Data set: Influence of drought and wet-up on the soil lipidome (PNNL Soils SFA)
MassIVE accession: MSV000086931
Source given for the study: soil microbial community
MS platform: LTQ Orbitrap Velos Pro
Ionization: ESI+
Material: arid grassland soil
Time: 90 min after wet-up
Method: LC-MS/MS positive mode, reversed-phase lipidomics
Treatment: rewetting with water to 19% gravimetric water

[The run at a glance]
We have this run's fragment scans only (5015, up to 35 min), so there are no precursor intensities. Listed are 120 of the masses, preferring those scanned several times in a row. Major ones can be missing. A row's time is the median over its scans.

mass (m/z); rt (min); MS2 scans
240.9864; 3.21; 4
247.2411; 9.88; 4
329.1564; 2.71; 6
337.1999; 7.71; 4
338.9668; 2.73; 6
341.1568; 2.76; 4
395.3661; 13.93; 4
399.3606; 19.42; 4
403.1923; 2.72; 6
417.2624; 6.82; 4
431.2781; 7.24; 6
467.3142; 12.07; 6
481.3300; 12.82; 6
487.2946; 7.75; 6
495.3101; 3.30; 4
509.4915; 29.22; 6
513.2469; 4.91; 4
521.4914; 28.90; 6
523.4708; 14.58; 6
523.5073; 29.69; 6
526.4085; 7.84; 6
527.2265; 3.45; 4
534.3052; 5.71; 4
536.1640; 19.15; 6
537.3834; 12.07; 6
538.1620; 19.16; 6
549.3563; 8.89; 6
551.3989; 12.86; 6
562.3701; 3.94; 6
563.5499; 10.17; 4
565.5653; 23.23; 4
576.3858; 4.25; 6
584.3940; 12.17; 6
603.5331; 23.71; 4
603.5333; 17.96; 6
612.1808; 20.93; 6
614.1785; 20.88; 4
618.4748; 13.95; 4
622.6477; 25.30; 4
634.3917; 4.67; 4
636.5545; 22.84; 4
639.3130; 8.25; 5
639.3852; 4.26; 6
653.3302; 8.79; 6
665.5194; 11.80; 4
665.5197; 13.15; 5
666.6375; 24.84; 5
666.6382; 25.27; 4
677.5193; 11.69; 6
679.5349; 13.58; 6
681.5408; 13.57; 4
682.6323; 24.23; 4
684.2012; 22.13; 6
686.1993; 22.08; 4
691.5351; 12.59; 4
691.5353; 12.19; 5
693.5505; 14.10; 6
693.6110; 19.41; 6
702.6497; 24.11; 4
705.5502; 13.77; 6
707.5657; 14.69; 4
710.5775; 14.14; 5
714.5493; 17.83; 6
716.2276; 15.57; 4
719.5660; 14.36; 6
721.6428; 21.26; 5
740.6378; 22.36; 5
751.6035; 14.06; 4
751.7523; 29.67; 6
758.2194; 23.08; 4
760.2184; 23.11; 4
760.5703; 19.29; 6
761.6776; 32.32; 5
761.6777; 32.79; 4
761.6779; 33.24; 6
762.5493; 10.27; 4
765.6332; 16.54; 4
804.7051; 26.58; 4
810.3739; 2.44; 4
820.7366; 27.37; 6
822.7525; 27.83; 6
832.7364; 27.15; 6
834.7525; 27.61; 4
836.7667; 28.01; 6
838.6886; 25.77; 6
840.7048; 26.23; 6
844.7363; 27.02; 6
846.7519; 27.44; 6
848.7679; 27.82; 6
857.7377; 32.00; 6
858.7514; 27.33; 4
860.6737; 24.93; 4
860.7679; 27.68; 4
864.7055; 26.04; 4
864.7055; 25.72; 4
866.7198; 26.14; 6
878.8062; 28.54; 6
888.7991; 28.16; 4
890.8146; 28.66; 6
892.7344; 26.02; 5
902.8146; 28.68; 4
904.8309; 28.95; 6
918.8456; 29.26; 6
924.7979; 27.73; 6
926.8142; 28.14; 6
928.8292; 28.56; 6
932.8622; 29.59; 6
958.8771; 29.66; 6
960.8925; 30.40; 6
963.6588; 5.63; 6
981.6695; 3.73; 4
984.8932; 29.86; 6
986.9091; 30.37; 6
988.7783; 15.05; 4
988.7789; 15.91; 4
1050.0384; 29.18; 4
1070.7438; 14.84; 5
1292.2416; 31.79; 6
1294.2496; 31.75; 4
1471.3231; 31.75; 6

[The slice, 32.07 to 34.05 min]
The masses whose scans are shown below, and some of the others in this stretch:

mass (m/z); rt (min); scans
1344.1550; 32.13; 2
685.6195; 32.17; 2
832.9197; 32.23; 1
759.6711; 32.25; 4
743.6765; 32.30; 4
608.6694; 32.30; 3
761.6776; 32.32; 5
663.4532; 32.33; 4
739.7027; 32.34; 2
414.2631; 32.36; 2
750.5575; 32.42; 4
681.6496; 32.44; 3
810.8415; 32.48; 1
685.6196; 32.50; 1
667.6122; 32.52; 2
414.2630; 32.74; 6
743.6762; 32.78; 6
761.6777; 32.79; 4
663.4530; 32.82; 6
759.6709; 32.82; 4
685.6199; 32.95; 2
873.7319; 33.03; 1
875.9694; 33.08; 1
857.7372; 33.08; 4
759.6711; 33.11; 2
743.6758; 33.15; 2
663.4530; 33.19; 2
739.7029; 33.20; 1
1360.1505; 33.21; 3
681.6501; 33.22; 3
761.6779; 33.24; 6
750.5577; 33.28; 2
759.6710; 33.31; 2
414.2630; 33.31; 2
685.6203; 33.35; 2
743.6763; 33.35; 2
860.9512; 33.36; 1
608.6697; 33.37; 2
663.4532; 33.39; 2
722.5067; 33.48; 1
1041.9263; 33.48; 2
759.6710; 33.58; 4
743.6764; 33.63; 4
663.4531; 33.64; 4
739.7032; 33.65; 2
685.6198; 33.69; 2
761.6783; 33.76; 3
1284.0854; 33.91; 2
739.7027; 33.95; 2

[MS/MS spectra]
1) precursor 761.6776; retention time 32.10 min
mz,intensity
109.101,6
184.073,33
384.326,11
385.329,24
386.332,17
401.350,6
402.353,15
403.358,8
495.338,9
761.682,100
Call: By mass alone: 109.101 C8H13+.

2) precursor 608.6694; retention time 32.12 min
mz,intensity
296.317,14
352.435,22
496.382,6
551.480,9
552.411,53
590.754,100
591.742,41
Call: Likely inorganic or metal-containing ion. This scan alone may not settle the call. Confidence 0.78.

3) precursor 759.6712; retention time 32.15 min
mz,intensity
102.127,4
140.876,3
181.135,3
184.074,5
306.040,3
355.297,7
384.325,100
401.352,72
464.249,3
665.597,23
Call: Formula candidates: C44H92N2O5P+, score 0.27.

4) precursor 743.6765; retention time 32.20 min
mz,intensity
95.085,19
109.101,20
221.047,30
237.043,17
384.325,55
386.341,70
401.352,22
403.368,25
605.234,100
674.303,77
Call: Best ion formula, uncertain: C49H88N2NaO+. This scan alone may not settle the call.

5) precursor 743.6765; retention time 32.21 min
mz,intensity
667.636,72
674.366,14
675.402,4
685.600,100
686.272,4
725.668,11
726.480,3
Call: Best ion formula, uncertain: C49H88N2NaO+. This scan alone may not settle the call. Confidence 0.80.
Assigned peaks:
685.600 C45H78N2NaO+ loss of C4H10
725.668 C49H86N2Na+ loss of H2O

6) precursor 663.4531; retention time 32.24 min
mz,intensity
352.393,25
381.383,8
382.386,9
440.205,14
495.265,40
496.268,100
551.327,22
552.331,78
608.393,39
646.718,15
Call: Composition C42H64O4P+; not identified further.

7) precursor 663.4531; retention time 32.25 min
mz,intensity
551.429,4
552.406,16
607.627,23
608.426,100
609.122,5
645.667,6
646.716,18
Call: Composition C42H64O4P+; not identified further. This scan alone may not settle the call.

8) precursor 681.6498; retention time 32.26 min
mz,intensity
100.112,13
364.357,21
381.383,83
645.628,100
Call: [M+H]+ of C42H84N2O4; a weak lead is CCCCCCC(O)CCCCCCCCCCC(=O)NCCCCCCNC(=O)CCCCCCCCCCC(O)CCCCCC or something close to it. Confidence 0.58.
Assigned peaks:
100.112 C6H14N+
364.357 C24H46NO+
381.383 C24H49N2O+
645.628 C42H81N2O2+ loss of 2 H2O

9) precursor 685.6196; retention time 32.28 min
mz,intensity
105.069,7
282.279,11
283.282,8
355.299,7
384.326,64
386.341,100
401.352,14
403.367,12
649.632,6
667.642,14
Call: Best ion formula, uncertain: C44H81N2O3+. Confidence 0.67.
Assigned peaks:
105.069 C8H9+
282.279 C18H36NO+
355.299 C25H39O+
384.326 C26H42NO+
386.341 C26H44NO+
401.352 C26H45N2O+
403.367 C26H47N2O+
Ranked candidates for C44H80N2O3 [M+H]+:
CCCCCCCCCCCCCCCCCC(=O)NCc1cccc(CNC(=O)CCCCCCCCCCC(O)CCCCCC)c1 (0.15)
CCCCCCCCCCCCCCCCCC(=O)NCc1ccc(CNC(=O)CCCCCCCCCCC(O)CCCCCC)cc1 (in silico) (0.04)
other (0.81)

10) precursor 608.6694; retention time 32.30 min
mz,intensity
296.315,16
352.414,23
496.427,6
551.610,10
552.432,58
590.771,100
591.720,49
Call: Likely inorganic or metal-containing ion. This scan alone may not settle the call. Confidence 0.78.

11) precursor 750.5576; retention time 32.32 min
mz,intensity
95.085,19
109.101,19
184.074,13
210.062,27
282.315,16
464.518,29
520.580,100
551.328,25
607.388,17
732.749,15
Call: By mass alone: 109.101 C8H13+, 95.085 C7H11+.

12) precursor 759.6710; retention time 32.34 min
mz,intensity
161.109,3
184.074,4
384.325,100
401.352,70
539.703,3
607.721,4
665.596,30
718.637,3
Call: Formula candidates: C51H87N2O2+, score 0.08.

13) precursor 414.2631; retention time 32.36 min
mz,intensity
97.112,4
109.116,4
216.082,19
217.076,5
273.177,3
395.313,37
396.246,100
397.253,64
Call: Best ion formula, uncertain: C25H36NO4+.

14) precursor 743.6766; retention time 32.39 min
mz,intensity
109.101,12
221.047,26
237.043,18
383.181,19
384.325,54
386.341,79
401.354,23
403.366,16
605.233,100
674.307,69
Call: Best ion formula, uncertain: C49H88N2NaO+. This scan alone may not settle the call.

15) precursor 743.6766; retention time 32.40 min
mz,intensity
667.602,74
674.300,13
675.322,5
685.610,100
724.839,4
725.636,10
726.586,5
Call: Best ion formula, uncertain: C49H88N2NaO+. This scan alone may not settle the call. Confidence 0.80.
Assigned peaks:
685.610 C46H80NNaO+•

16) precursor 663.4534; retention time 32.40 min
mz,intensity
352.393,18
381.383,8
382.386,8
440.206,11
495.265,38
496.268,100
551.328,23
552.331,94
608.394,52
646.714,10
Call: Composition C42H64O4P+; not identified further.

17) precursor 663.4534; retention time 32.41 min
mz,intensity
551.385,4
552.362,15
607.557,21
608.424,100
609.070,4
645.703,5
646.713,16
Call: Composition C42H64O4P+; not identified further. This scan alone may not settle the call.

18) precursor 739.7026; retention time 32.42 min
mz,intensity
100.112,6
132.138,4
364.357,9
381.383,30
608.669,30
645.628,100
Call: Formula candidates: C49H91N2O2+, score 0.42. By mass alone: 100.112 C6H14N+.

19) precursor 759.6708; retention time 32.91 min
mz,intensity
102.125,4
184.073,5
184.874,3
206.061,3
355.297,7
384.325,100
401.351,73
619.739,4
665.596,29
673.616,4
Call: Formula candidates: C44H92N2O5P+, score 0.20.

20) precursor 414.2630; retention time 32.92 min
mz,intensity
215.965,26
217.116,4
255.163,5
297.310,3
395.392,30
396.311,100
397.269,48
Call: Composition C25H36NO4+; not identified further. This scan alone may not settle the call. Some main peaks are unassigned, so the spectrum may be mixed.

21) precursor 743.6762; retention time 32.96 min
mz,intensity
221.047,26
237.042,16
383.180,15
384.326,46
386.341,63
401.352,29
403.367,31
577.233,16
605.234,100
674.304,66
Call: No annotation.

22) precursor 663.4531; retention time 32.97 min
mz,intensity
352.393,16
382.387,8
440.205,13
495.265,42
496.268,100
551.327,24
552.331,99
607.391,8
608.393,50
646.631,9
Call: Composition C42H64O4P+; not identified further.

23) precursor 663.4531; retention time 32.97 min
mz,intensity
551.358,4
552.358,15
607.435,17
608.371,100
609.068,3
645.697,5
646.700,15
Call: Composition C42H64O4P+; not identified further. This scan alone may not settle the call. Some main peaks are unassigned, so the spectrum may be mixed.

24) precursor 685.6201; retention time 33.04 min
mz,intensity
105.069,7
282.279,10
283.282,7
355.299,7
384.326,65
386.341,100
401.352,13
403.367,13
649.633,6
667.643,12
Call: Best ion formula, uncertain: C44H81N2O3+. Confidence 0.67.
Assigned peaks:
105.069 C8H9+
282.279 C18H36NO+
355.299 C25H39O+
384.326 C26H42NO+
386.341 C26H44NO+
401.352 C26H45N2O+
403.367 C26H47N2O+
Ranked candidates for C44H80N2O3 [M+H]+:
CCCCCCCCCCCCCCCCCC(=O)NCc1cccc(CNC(=O)CCCCCCCCCCC(O)CCCCCC)c1 (0.15)
CCCCCCCCCCCCCCCCCC(=O)NCc1ccc(CNC(=O)CCCCCCCCCCC(O)CCCCCC)cc1 (in silico) (0.04)
other (0.81)

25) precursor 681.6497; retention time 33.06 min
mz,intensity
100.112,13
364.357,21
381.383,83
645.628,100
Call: [M+H]+ of C42H84N2O4; a weak lead is CCCCCCC(O)CCCCCCCCCCC(=O)NCCCCCCNC(=O)CCCCCCCCCCC(O)CCCCCC or something close to it. Confidence 0.58.
Assigned peaks:
100.112 C6H14N+
364.357 C24H46NO+
381.383 C24H49N2O+
645.628 C42H81N2O2+ loss of 2 H2O

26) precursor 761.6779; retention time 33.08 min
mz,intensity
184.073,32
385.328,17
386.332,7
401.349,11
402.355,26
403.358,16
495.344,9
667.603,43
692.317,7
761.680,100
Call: No confident match or formula.

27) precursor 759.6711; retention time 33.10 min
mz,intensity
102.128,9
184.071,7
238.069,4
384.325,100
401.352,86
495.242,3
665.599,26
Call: Formula candidates: C44H92N2O5P+, score 0.26; C51H87N2O2+, score 0.12. By mass alone: 102.128 C6H16N+.

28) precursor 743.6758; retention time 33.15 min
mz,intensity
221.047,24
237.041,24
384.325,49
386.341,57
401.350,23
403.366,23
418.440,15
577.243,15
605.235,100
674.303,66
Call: Best ion formula, uncertain: C49H88N2NaO+. This scan alone may not settle the call.

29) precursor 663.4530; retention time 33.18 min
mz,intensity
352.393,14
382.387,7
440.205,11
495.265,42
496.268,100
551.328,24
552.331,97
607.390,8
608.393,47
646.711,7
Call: Composition C42H64O4P+; not identified further.

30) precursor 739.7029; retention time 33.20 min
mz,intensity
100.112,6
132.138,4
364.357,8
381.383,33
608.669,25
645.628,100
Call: Formula candidates: C49H91N2O2+, score 0.53. Under C49H91N2O2+: assigned ions: 645.628 C42H81N2O2+, 608.669 C41H86NO+, 381.383 C24H49N2O+, 364.357 C24H46NO+, 100.112 C6H14N+.

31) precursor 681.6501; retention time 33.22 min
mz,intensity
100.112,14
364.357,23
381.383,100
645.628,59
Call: [M+H]+ of C42H84N2O4; a weak lead is CCCCCCC(O)CCCCCCCCCCC(=O)NCCCCCCNC(=O)CCCCCCCCCCC(O)CCCCCC or something close to it. Confidence 0.59.
Assigned peaks:
100.112 C6H14N+
364.357 C24H46NO+
381.383 C24H49N2O+
645.628 C42H81N2O2+ loss of 2 H2O

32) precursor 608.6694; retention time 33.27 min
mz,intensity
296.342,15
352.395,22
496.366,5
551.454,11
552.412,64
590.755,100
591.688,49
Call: Likely inorganic or metal-containing ion. Confidence 0.80.

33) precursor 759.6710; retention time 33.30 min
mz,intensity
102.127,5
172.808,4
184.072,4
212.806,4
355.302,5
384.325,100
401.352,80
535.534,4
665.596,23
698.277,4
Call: Formula candidates: C44H92N2O5P+, score 0.18.

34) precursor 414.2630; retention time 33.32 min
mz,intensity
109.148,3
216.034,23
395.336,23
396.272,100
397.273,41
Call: Composition C25H36NO4+; not identified further. This scan alone may not settle the call. Some main peaks are unassigned, so the spectrum may be mixed.

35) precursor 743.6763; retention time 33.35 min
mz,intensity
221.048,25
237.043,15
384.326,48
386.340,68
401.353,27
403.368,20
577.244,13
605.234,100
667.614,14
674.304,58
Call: Best ion formula, uncertain: C49H88N2NaO+. This scan alone may not settle the call.

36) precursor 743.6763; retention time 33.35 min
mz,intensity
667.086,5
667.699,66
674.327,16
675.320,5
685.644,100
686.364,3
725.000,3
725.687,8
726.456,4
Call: Best ion formula, uncertain: C49H88N2NaO+. This scan alone may not settle the call.

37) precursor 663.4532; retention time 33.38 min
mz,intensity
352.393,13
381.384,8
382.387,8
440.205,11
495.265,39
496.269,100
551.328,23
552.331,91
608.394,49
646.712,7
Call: Composition C42H64O4P+; not identified further.

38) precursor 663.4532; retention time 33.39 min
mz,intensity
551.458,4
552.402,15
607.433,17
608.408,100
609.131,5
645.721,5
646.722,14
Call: Composition C42H64O4P+; not identified further. This scan alone may not settle the call. Some main peaks are unassigned, so the spectrum may be mixed.

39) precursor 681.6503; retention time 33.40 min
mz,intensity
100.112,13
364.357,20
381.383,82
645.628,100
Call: [M+H]+ of C42H84N2O4; a weak lead is CCCCCCC(O)CCCCCCCCCCC(=O)NCCCCCCNC(=O)CCCCCCCCCCC(O)CCCCCC or something close to it. Confidence 0.58.
Assigned peaks:
100.112 C6H14N+
364.357 C24H46NO+
381.383 C24H49N2O+
645.628 C42H81N2O2+ loss of 2 H2O

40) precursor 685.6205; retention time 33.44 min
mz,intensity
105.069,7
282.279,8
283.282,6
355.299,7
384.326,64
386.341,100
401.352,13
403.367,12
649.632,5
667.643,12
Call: Best ion formula, uncertain: C44H81N2O3+. Confidence 0.67.
Assigned peaks:
105.069 C8H9+
282.279 C18H36NO+
355.299 C25H39O+
384.326 C26H42NO+
386.341 C26H44NO+
401.352 C26H45N2O+
403.367 C26H47N2O+
Ranked candidates for C44H80N2O3 [M+H]+:
CCCCCCCCCCCCCCCCCC(=O)NCc1cccc(CNC(=O)CCCCCCCCCCC(O)CCCCCC)c1 (0.15)
CCCCCCCCCCCCCCCCCC(=O)NCc1ccc(CNC(=O)CCCCCCCCCCC(O)CCCCCC)cc1 (in silico) (0.04)
other (0.81)

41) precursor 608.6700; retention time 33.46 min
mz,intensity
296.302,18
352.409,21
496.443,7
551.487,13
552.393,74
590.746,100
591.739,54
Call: Likely inorganic or metal-containing ion. This scan alone may not settle the call. Confidence 0.78.

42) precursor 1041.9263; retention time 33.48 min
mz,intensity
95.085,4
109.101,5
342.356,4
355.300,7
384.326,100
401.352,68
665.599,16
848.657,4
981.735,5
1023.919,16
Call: Mass differences fit H2O to 1023.919. By mass alone: 109.101 C8H13+.

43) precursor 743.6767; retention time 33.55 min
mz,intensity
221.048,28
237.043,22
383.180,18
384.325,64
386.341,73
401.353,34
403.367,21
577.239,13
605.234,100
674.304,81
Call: Best ion formula, uncertain: C49H88N2NaO+. This scan alone may not settle the call.

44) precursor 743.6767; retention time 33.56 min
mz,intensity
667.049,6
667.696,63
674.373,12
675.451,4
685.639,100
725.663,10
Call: Best ion formula, uncertain: C49H88N2NaO+. This scan alone may not settle the call.

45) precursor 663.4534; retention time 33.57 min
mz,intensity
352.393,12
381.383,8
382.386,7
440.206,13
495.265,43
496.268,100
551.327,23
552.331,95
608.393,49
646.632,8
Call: Composition C42H64O4P+; not identified further. Some main peaks are unassigned, so the spectrum may be mixed.

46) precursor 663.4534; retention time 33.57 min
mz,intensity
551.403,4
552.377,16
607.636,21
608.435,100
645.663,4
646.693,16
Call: [M+H]+ of C42H63O4P, probably Tris(2,4-di-tert-butylphenyl)phosphate, CC(C)(C)c1ccc(OP(=O)(Oc2ccc(C(C)(C)C)cc2C(C)(C)C)Oc2ccc(C(C)(C)C)cc2C(C)(C)C)c(C(C)(C)C)c1. Confidence 0.77. Likely class: Organic phosphoric acids and derivatives. This scan alone may not settle the call.
Assigned peaks:
608.435 C39H61O3P+•
Ranked candidates for C42H63O4P [M+H]+:
Tris(2,4-di-tert-butylphenyl)phosphate, CC(C)(C)c1ccc(OP(=O)(Oc2ccc(C(C)(C)C)cc2C(C)(C)C)Oc2ccc(C(C)(C)C)cc2C(C)(C)C)c(C(C)(C)C)c1 (0.77)
other (0.23)

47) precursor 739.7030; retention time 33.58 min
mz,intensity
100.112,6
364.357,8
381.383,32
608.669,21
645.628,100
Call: Formula candidates: C49H91N2O2+, score 0.49. By mass alone: 100.112 C6H14N+.

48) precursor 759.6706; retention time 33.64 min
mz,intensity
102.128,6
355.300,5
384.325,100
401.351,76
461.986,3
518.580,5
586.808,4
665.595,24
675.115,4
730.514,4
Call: Formula candidates: C44H92N2O5P+, score 0.15. By mass alone: 102.128 C6H16N+.

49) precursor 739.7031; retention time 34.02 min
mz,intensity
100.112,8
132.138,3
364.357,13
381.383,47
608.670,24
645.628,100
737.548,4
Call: Formula candidates: C49H91N2O2+, score 0.57. Under C49H91N2O2+: assigned product ions: 645.628 C42H81N2O2+, 608.670 C41H86NO+, 381.383 C24H49N2O+, 364.357 C24H46NO+, 100.112 C6H14N+.

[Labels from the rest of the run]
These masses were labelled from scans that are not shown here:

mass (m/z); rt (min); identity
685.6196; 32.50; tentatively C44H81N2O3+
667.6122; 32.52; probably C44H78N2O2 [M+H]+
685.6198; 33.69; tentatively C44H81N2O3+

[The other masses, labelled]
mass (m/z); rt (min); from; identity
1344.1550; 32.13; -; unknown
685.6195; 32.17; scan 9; tentatively C44H81N2O3+
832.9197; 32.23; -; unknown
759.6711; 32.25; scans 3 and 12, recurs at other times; unknown (perhaps background, or a peak's tail)
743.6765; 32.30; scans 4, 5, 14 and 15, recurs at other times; tentatively C49H88N2NaO+ (perhaps background, or a peak's tail)
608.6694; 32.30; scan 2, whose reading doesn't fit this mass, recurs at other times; unknown (perhaps background, or a peak's tail)
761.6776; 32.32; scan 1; unknown
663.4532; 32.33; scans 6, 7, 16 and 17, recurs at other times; probably C42H64O4P+ (perhaps background, or a peak's tail)
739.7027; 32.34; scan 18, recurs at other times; unknown (perhaps background, or a peak's tail)
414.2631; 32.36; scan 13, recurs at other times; tentatively C25H36NO4+ (perhaps background, or a peak's tail)
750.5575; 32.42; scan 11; unknown
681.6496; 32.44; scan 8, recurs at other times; tentatively CCCCCCC(O)CCCCCCCCCCC(=O)NCCCCCCNC(=O)CCCCCCCCCCC(O)CCCCCC or an isomer, C42H84N2O4 [M+H]+, usually a lab contaminant (perhaps background, or a peak's tail)
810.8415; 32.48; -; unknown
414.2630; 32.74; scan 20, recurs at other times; probably C25H36NO4+ (the spectrum may be mixed) (perhaps background, or a peak's tail)
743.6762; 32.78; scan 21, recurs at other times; unknown (perhaps background, or a peak's tail)
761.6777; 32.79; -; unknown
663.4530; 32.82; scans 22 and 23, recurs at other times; probably C42H64O4P+ (perhaps background, or a peak's tail)
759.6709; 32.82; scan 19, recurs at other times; unknown (perhaps background, or a peak's tail)
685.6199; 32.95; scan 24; tentatively C44H81N2O3+
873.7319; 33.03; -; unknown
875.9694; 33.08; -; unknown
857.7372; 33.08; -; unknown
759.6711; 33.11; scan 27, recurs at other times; unknown (perhaps background, or a peak's tail)
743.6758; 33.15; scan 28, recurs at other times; tentatively C49H88N2NaO+ (perhaps background, or a peak's tail)
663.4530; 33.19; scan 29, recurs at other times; probably C42H64O4P+ (perhaps background, or a peak's tail)
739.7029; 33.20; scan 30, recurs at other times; unknown (perhaps background, or a peak's tail)
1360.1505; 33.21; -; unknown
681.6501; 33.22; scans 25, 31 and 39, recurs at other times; tentatively CCCCCCC(O)CCCCCCCCCCC(=O)NCCCCCCNC(=O)CCCCCCCCCCC(O)CCCCCC or an isomer, C42H84N2O4 [M+H]+, usually a lab contaminant (perhaps background, or a peak's tail)
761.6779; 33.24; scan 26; unknown
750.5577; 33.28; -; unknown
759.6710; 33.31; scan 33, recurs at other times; unknown (perhaps background, or a peak's tail)
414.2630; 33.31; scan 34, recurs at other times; probably C25H36NO4+ (the spectrum may be mixed) (perhaps background, or a peak's tail)
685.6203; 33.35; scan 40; tentatively C44H81N2O3+
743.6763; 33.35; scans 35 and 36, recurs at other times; tentatively C49H88N2NaO+ (perhaps background, or a peak's tail)
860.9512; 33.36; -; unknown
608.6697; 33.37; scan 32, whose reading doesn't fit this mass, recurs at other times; unknown (perhaps background, or a peak's tail)
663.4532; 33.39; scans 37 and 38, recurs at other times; probably C42H64O4P+ (perhaps background, or a peak's tail)
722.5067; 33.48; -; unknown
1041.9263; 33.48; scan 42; unknown
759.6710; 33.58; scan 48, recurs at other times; unknown (perhaps background, or a peak's tail)
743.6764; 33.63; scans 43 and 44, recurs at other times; tentatively C49H88N2NaO+ (perhaps background, or a peak's tail)
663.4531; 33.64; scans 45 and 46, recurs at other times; likely Tris(2,4-di-tert-butylphenyl)phosphate, C42H63O4P [M+H]+, usually a lab contaminant (perhaps background, or a peak's tail)
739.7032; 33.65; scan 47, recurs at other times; unknown (perhaps background, or a peak's tail)
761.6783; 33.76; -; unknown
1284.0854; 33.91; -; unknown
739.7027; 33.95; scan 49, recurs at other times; unknown (perhaps background, or a peak's tail)